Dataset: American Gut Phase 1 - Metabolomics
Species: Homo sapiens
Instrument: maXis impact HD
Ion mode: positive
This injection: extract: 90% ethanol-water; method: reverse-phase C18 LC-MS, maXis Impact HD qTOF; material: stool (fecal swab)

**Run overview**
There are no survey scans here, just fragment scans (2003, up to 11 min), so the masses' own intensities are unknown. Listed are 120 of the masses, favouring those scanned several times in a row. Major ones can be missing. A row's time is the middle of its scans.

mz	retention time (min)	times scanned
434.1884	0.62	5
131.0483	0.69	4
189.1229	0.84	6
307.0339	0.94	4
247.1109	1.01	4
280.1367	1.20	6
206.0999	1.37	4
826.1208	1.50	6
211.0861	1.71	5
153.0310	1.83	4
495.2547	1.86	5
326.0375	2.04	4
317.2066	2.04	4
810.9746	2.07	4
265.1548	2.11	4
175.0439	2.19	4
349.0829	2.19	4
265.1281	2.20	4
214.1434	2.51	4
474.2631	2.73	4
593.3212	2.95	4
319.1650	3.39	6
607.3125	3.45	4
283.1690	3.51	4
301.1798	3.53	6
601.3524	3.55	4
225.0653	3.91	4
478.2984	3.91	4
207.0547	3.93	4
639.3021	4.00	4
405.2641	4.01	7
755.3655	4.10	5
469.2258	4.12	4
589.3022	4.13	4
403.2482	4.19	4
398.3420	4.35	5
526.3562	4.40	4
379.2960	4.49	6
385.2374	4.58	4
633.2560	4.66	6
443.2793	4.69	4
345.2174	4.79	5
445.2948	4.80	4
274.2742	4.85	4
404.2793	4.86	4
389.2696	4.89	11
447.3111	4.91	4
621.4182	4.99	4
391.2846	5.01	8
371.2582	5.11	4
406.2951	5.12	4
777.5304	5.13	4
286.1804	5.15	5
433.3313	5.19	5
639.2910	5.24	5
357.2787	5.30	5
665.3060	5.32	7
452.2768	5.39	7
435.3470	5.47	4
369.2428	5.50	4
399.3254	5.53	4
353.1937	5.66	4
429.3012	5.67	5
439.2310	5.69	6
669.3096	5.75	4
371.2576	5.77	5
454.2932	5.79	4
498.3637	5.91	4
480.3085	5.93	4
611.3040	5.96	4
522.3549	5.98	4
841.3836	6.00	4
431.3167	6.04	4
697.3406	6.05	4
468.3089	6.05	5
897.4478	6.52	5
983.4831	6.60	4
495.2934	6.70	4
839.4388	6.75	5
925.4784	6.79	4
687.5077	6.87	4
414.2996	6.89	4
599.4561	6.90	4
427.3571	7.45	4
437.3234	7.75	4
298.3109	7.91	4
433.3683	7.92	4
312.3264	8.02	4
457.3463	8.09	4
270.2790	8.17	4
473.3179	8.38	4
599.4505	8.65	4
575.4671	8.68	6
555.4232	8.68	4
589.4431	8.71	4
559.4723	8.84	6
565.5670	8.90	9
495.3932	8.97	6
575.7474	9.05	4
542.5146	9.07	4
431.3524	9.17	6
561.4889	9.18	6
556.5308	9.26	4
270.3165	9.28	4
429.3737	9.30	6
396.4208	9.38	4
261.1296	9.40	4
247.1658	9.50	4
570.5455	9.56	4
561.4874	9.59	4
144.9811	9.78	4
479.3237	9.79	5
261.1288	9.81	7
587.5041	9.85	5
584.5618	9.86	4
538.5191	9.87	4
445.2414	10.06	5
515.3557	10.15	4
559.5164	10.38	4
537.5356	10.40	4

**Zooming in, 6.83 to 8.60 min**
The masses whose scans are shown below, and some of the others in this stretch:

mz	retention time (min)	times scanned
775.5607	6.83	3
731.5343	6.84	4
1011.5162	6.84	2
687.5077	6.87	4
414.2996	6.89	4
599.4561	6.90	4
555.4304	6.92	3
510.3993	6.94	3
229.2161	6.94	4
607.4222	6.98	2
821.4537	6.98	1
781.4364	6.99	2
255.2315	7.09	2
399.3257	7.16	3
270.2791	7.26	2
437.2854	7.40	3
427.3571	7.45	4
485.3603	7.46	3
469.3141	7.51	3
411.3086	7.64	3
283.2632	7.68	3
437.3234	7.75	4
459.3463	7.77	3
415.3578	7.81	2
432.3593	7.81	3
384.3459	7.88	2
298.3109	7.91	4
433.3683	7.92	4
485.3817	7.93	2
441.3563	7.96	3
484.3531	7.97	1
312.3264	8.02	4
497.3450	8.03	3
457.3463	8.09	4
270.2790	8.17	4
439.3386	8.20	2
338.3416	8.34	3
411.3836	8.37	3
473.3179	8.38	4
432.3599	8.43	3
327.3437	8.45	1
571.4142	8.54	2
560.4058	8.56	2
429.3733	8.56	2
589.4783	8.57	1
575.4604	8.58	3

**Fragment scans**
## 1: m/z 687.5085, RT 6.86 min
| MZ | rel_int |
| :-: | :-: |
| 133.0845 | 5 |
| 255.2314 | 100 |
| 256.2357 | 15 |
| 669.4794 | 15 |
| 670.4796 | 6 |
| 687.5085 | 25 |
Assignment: Best ion formula, uncertain: C35H73O12+. The selected precursor is its M+2 isotope peak. Confidence 0.54.

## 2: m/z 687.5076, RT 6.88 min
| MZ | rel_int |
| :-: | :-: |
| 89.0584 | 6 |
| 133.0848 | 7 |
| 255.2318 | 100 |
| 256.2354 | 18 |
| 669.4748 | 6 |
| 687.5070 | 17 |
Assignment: Best ion formula, uncertain: C35H73O12+. The selected precursor is its M+2 isotope peak. Confidence 0.69.

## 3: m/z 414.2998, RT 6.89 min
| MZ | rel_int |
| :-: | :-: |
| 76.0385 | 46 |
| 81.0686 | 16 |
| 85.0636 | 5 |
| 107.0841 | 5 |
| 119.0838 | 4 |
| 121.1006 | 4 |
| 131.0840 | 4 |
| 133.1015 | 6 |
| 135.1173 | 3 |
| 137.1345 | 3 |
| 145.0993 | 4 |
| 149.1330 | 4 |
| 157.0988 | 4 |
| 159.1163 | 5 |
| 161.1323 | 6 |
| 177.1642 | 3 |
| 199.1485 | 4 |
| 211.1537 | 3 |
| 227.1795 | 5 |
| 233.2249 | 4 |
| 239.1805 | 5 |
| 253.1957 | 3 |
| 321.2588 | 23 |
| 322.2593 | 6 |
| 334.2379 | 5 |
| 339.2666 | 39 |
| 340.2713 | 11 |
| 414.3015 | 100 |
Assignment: Losses from the precursor: C2H5NO2 to 339.2666. Low-mass fragments fit 161.1323 C12H17+, 159.1163 C12H15+, 133.1015 C10H13+, 121.1006 C9H13+, 76.0385 C2H6NO2+.

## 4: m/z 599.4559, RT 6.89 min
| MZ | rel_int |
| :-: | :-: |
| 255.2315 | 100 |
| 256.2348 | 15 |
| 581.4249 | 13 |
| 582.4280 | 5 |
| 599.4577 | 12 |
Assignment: Best ion formula, uncertain: C31H65O10+. The selected precursor is its M+2 isotope peak. Confidence 0.59.

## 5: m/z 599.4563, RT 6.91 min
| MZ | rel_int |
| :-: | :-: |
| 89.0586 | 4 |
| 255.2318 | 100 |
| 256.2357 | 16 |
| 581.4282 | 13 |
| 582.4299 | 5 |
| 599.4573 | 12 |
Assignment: Best ion formula, uncertain: C40H59N2O2+. This spectrum alone may not be enough to confirm it. Confidence 0.58.
Peaks: m/z 255.2318 C16H31O2+; m/z 599.4573 C40H59N2O2+ (precursor)

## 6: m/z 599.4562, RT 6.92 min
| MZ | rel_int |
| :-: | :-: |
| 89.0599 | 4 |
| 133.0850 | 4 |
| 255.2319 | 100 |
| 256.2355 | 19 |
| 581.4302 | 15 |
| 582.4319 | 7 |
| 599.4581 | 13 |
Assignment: Best ion formula, uncertain: C40H59N2O2+. This spectrum alone may not be enough to confirm it. Confidence 0.51.
Candidates for C20H29NO [2M+H]+, with the chance of each: 2-Undecyl-4(1H)-quinolinone, CCCCCCCCCCCc1cc(=O)c2ccccc2[nH]1: 28%; none of these: 72%
Peaks: m/z 255.2319 C16H31O2+; m/z 599.4581 C40H59N2O2+ (precursor)

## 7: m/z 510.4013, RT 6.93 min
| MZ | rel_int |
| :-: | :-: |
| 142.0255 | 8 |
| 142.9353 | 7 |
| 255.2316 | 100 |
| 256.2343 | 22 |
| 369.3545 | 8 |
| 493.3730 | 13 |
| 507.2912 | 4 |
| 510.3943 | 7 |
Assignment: [M+NH4]+ of C26H52O8; a weak lead is CCCCCCCCCCCCCC(=O)OCCOCCOCCOCCOCCOCCO or something close to it. Confidence 0.57.
Peaks: m/z 255.2316 C16H31O2+; m/z 493.3730 C26H53O8+ loss of NH3; m/z 510.3943 C26H56NO8+ (precursor)

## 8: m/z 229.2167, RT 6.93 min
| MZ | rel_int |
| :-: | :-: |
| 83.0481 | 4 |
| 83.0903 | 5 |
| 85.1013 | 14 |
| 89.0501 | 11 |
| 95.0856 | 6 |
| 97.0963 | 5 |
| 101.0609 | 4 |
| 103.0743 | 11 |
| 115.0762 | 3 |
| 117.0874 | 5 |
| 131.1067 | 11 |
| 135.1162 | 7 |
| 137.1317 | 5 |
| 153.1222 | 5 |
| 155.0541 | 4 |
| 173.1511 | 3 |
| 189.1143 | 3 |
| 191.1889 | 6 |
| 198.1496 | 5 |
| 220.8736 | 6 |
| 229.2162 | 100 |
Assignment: C14H29O2+; most likely C14H28O2 as [M+H]+. No structure assigned.

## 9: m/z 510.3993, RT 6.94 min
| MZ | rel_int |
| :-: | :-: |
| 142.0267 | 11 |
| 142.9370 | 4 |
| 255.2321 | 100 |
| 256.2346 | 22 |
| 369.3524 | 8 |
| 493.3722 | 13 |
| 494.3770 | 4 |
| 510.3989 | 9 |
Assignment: [M+NH4]+ of C26H52O8; a weak lead is CCCCCCCCCCCCCC(=O)OCCOCCOCCOCCOCCOCCO or something close to it. Confidence 0.59.
Peaks: m/z 255.2321 C16H31O2+; m/z 493.3722 C26H53O8+ loss of NH3; m/z 510.3989 C26H56NO8+ (precursor)

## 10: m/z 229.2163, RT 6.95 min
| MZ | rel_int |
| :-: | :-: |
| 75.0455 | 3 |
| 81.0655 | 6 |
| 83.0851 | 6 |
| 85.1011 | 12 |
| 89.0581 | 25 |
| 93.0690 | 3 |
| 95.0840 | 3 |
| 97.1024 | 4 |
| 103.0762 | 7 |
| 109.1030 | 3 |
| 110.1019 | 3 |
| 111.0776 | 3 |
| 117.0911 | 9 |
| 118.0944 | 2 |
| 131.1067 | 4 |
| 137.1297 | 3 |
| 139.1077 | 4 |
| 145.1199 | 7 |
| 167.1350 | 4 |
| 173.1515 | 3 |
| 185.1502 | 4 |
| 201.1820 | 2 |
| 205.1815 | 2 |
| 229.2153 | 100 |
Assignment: The ion is C14H29O2+. A better scan would help confirm this.

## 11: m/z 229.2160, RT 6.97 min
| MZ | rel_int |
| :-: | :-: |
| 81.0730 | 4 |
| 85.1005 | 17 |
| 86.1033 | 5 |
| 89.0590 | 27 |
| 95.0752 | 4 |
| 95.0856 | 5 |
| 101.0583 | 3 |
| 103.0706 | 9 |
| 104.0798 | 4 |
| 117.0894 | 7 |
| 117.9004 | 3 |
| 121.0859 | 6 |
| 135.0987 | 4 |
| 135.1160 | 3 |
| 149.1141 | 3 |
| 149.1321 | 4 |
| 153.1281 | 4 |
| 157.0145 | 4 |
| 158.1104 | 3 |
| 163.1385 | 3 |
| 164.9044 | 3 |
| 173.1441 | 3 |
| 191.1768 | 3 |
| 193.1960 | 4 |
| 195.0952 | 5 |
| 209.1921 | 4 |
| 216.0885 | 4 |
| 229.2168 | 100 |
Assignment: C14H29O2+; most likely C14H28O2 as [M+H]+. No structure assigned.

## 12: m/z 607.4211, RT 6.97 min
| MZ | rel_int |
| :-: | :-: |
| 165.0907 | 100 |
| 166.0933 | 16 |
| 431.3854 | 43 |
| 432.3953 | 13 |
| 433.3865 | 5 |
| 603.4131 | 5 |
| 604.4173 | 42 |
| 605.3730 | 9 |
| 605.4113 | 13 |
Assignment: C35H59O8+; most likely C35H58O8 as [M+H]+. No structure assigned. Confidence 0.74. Class: Prenol lipids.
Candidates for C35H58O8 [M+H]+, with the chance of each: Cc1c(C)c2c(c(C)c1OC1OC(C(=O)O)C(O)C(O)C1O)CCC(C)(CCCC(C)CCCC(C)CCCC(C)C)O2 (in silico): 20%; none of these: 80%
Peaks: m/z 165.0907 C10H13O2+; m/z 431.3854 C29H51O2+; m/z 432.3953 C29H52O2+•; m/z 433.3865 C25H53O5+

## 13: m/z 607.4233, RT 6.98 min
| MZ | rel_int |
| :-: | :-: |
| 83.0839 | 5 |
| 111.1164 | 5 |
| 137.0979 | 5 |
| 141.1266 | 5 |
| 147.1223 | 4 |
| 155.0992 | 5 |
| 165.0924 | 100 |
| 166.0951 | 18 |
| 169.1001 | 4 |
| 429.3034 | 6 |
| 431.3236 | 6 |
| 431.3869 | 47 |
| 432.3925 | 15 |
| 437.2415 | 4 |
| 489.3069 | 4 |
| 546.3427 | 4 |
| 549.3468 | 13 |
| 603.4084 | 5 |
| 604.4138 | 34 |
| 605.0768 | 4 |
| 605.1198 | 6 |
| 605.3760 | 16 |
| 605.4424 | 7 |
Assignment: Best ion formula, uncertain: C35H59O8+. A better scan would help confirm this.

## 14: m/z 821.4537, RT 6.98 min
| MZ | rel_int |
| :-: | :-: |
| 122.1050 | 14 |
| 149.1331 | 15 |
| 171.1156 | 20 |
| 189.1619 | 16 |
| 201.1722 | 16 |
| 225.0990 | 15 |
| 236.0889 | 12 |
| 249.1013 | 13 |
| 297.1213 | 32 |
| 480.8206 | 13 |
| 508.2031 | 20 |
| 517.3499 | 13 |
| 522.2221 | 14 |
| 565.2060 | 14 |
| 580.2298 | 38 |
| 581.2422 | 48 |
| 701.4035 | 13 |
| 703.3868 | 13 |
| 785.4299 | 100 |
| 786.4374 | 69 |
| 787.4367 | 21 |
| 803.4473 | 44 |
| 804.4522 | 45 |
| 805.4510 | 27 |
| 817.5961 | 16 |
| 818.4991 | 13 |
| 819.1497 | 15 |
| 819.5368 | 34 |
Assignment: Losses from the precursor: 2 H2O to 785.4299. Low-mass fragments fit 171.1156 C13H15+.

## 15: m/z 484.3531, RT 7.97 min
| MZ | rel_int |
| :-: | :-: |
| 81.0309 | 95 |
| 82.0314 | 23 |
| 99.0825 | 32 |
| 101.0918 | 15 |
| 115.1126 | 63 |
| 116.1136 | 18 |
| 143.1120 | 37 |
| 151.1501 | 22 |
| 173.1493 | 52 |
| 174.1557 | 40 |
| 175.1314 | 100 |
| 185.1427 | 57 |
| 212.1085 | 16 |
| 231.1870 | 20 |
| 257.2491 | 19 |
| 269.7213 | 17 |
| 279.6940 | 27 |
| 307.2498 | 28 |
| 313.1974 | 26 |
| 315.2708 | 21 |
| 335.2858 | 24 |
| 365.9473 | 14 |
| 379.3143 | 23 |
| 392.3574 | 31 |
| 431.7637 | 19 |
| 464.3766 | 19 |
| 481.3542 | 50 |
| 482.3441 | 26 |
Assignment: Best ion formula, uncertain: C29H46N3O3+.

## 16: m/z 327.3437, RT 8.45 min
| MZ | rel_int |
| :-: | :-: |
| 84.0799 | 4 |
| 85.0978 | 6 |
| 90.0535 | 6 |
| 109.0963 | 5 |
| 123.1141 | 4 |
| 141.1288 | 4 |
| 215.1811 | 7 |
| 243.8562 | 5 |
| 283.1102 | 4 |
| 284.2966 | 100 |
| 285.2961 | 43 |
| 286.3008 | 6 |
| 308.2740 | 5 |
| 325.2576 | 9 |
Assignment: Best ion formula, uncertain: C21H44NO+. The selected precursor is its M+1 isotope peak.

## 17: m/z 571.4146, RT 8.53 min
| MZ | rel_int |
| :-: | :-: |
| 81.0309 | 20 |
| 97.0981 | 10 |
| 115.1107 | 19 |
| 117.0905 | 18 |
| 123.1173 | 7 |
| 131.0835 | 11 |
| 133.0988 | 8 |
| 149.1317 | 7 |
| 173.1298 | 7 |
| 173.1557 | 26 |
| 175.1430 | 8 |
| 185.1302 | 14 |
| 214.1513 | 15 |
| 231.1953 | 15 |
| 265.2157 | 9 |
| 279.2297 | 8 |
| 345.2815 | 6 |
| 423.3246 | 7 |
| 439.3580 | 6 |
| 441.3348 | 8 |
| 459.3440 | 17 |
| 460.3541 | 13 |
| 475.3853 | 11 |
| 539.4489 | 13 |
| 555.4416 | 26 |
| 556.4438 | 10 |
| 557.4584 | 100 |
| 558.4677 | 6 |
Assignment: Low-mass fragments fit 149.1317 C11H17+.

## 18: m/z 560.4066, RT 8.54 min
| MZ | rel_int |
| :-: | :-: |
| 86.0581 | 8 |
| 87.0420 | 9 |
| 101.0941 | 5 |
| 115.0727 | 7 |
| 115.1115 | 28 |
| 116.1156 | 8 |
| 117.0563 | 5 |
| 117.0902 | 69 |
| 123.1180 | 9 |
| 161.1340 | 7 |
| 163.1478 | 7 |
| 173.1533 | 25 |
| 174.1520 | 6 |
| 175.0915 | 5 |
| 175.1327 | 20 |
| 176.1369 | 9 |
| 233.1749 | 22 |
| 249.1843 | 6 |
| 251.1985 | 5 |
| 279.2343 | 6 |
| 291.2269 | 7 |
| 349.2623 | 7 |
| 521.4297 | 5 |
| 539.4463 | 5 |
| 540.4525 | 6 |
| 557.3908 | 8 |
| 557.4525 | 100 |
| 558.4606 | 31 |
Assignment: Low-mass fragments fit 173.1533 C10H21O2+, 163.1478 C12H19+, 115.1115 C7H15O+.

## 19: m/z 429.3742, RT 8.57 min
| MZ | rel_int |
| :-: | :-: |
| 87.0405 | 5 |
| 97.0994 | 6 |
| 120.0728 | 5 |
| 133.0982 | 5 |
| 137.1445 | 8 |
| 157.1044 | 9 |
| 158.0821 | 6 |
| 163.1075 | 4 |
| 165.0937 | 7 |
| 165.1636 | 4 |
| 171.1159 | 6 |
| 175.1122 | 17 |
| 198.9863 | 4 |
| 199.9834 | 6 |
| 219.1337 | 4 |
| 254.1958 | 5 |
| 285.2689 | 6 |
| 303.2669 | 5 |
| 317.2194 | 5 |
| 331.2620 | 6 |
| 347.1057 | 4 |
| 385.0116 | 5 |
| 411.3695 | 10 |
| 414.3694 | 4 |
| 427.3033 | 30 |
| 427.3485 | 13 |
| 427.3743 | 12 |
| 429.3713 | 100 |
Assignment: The ion is C29H49O2+. A better scan would help confirm this.

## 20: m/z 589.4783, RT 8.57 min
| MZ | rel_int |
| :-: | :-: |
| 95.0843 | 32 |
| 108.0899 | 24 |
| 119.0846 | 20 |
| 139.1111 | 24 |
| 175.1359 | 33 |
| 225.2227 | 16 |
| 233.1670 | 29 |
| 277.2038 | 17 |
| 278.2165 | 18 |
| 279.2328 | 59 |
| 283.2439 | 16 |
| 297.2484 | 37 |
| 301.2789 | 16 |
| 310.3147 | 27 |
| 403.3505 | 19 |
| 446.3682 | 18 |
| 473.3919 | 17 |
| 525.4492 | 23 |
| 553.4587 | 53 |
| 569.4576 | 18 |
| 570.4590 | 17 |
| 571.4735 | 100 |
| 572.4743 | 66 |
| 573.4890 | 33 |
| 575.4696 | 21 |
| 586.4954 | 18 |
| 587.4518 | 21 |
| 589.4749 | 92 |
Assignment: Best ion formula, uncertain: C35H66NaO5+. Another ion of the same compound would help confirm this.

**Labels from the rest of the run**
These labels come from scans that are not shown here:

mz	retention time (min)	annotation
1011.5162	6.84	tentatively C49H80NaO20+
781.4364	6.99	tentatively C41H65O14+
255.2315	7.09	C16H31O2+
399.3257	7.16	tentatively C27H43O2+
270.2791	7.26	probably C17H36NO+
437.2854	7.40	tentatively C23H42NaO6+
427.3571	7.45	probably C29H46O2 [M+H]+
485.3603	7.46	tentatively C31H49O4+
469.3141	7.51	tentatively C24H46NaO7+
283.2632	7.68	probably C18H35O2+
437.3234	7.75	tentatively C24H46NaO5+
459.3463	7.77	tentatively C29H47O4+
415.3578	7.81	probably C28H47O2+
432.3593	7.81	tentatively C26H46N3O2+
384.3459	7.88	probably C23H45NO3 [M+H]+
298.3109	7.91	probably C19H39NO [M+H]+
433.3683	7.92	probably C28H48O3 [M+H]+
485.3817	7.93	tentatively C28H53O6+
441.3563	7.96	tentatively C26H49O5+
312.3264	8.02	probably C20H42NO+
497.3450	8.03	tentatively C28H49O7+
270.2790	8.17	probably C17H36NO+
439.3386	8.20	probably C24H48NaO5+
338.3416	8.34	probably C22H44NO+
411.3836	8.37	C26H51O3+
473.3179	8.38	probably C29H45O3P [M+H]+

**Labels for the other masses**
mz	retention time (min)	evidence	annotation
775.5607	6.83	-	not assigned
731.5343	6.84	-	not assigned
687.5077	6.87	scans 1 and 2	perhaps an isotope peak of C35H73O12+
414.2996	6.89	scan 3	not assigned
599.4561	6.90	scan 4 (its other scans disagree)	perhaps an isotope peak of C31H65O10+
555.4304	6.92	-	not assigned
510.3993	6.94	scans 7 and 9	tentatively CCCCCCCCCCCCCC(=O)OCCOCCOCCOCCOCCOCCO or an isomer, C26H52O8 [M+NH4]+, usually a lab contaminant
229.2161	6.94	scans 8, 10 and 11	probably C14H28O2 [M+H]+
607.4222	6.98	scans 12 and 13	probably C35H58O8 [M+H]+
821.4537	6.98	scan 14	not assigned
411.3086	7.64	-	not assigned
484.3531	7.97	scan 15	tentatively C29H46N3O3+
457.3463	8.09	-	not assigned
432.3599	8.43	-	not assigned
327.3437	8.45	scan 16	perhaps an isotope peak of C21H44NO+
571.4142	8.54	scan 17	not assigned
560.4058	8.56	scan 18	not assigned
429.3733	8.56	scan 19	probably C29H49O2+
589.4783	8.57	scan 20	tentatively C35H66NaO5+
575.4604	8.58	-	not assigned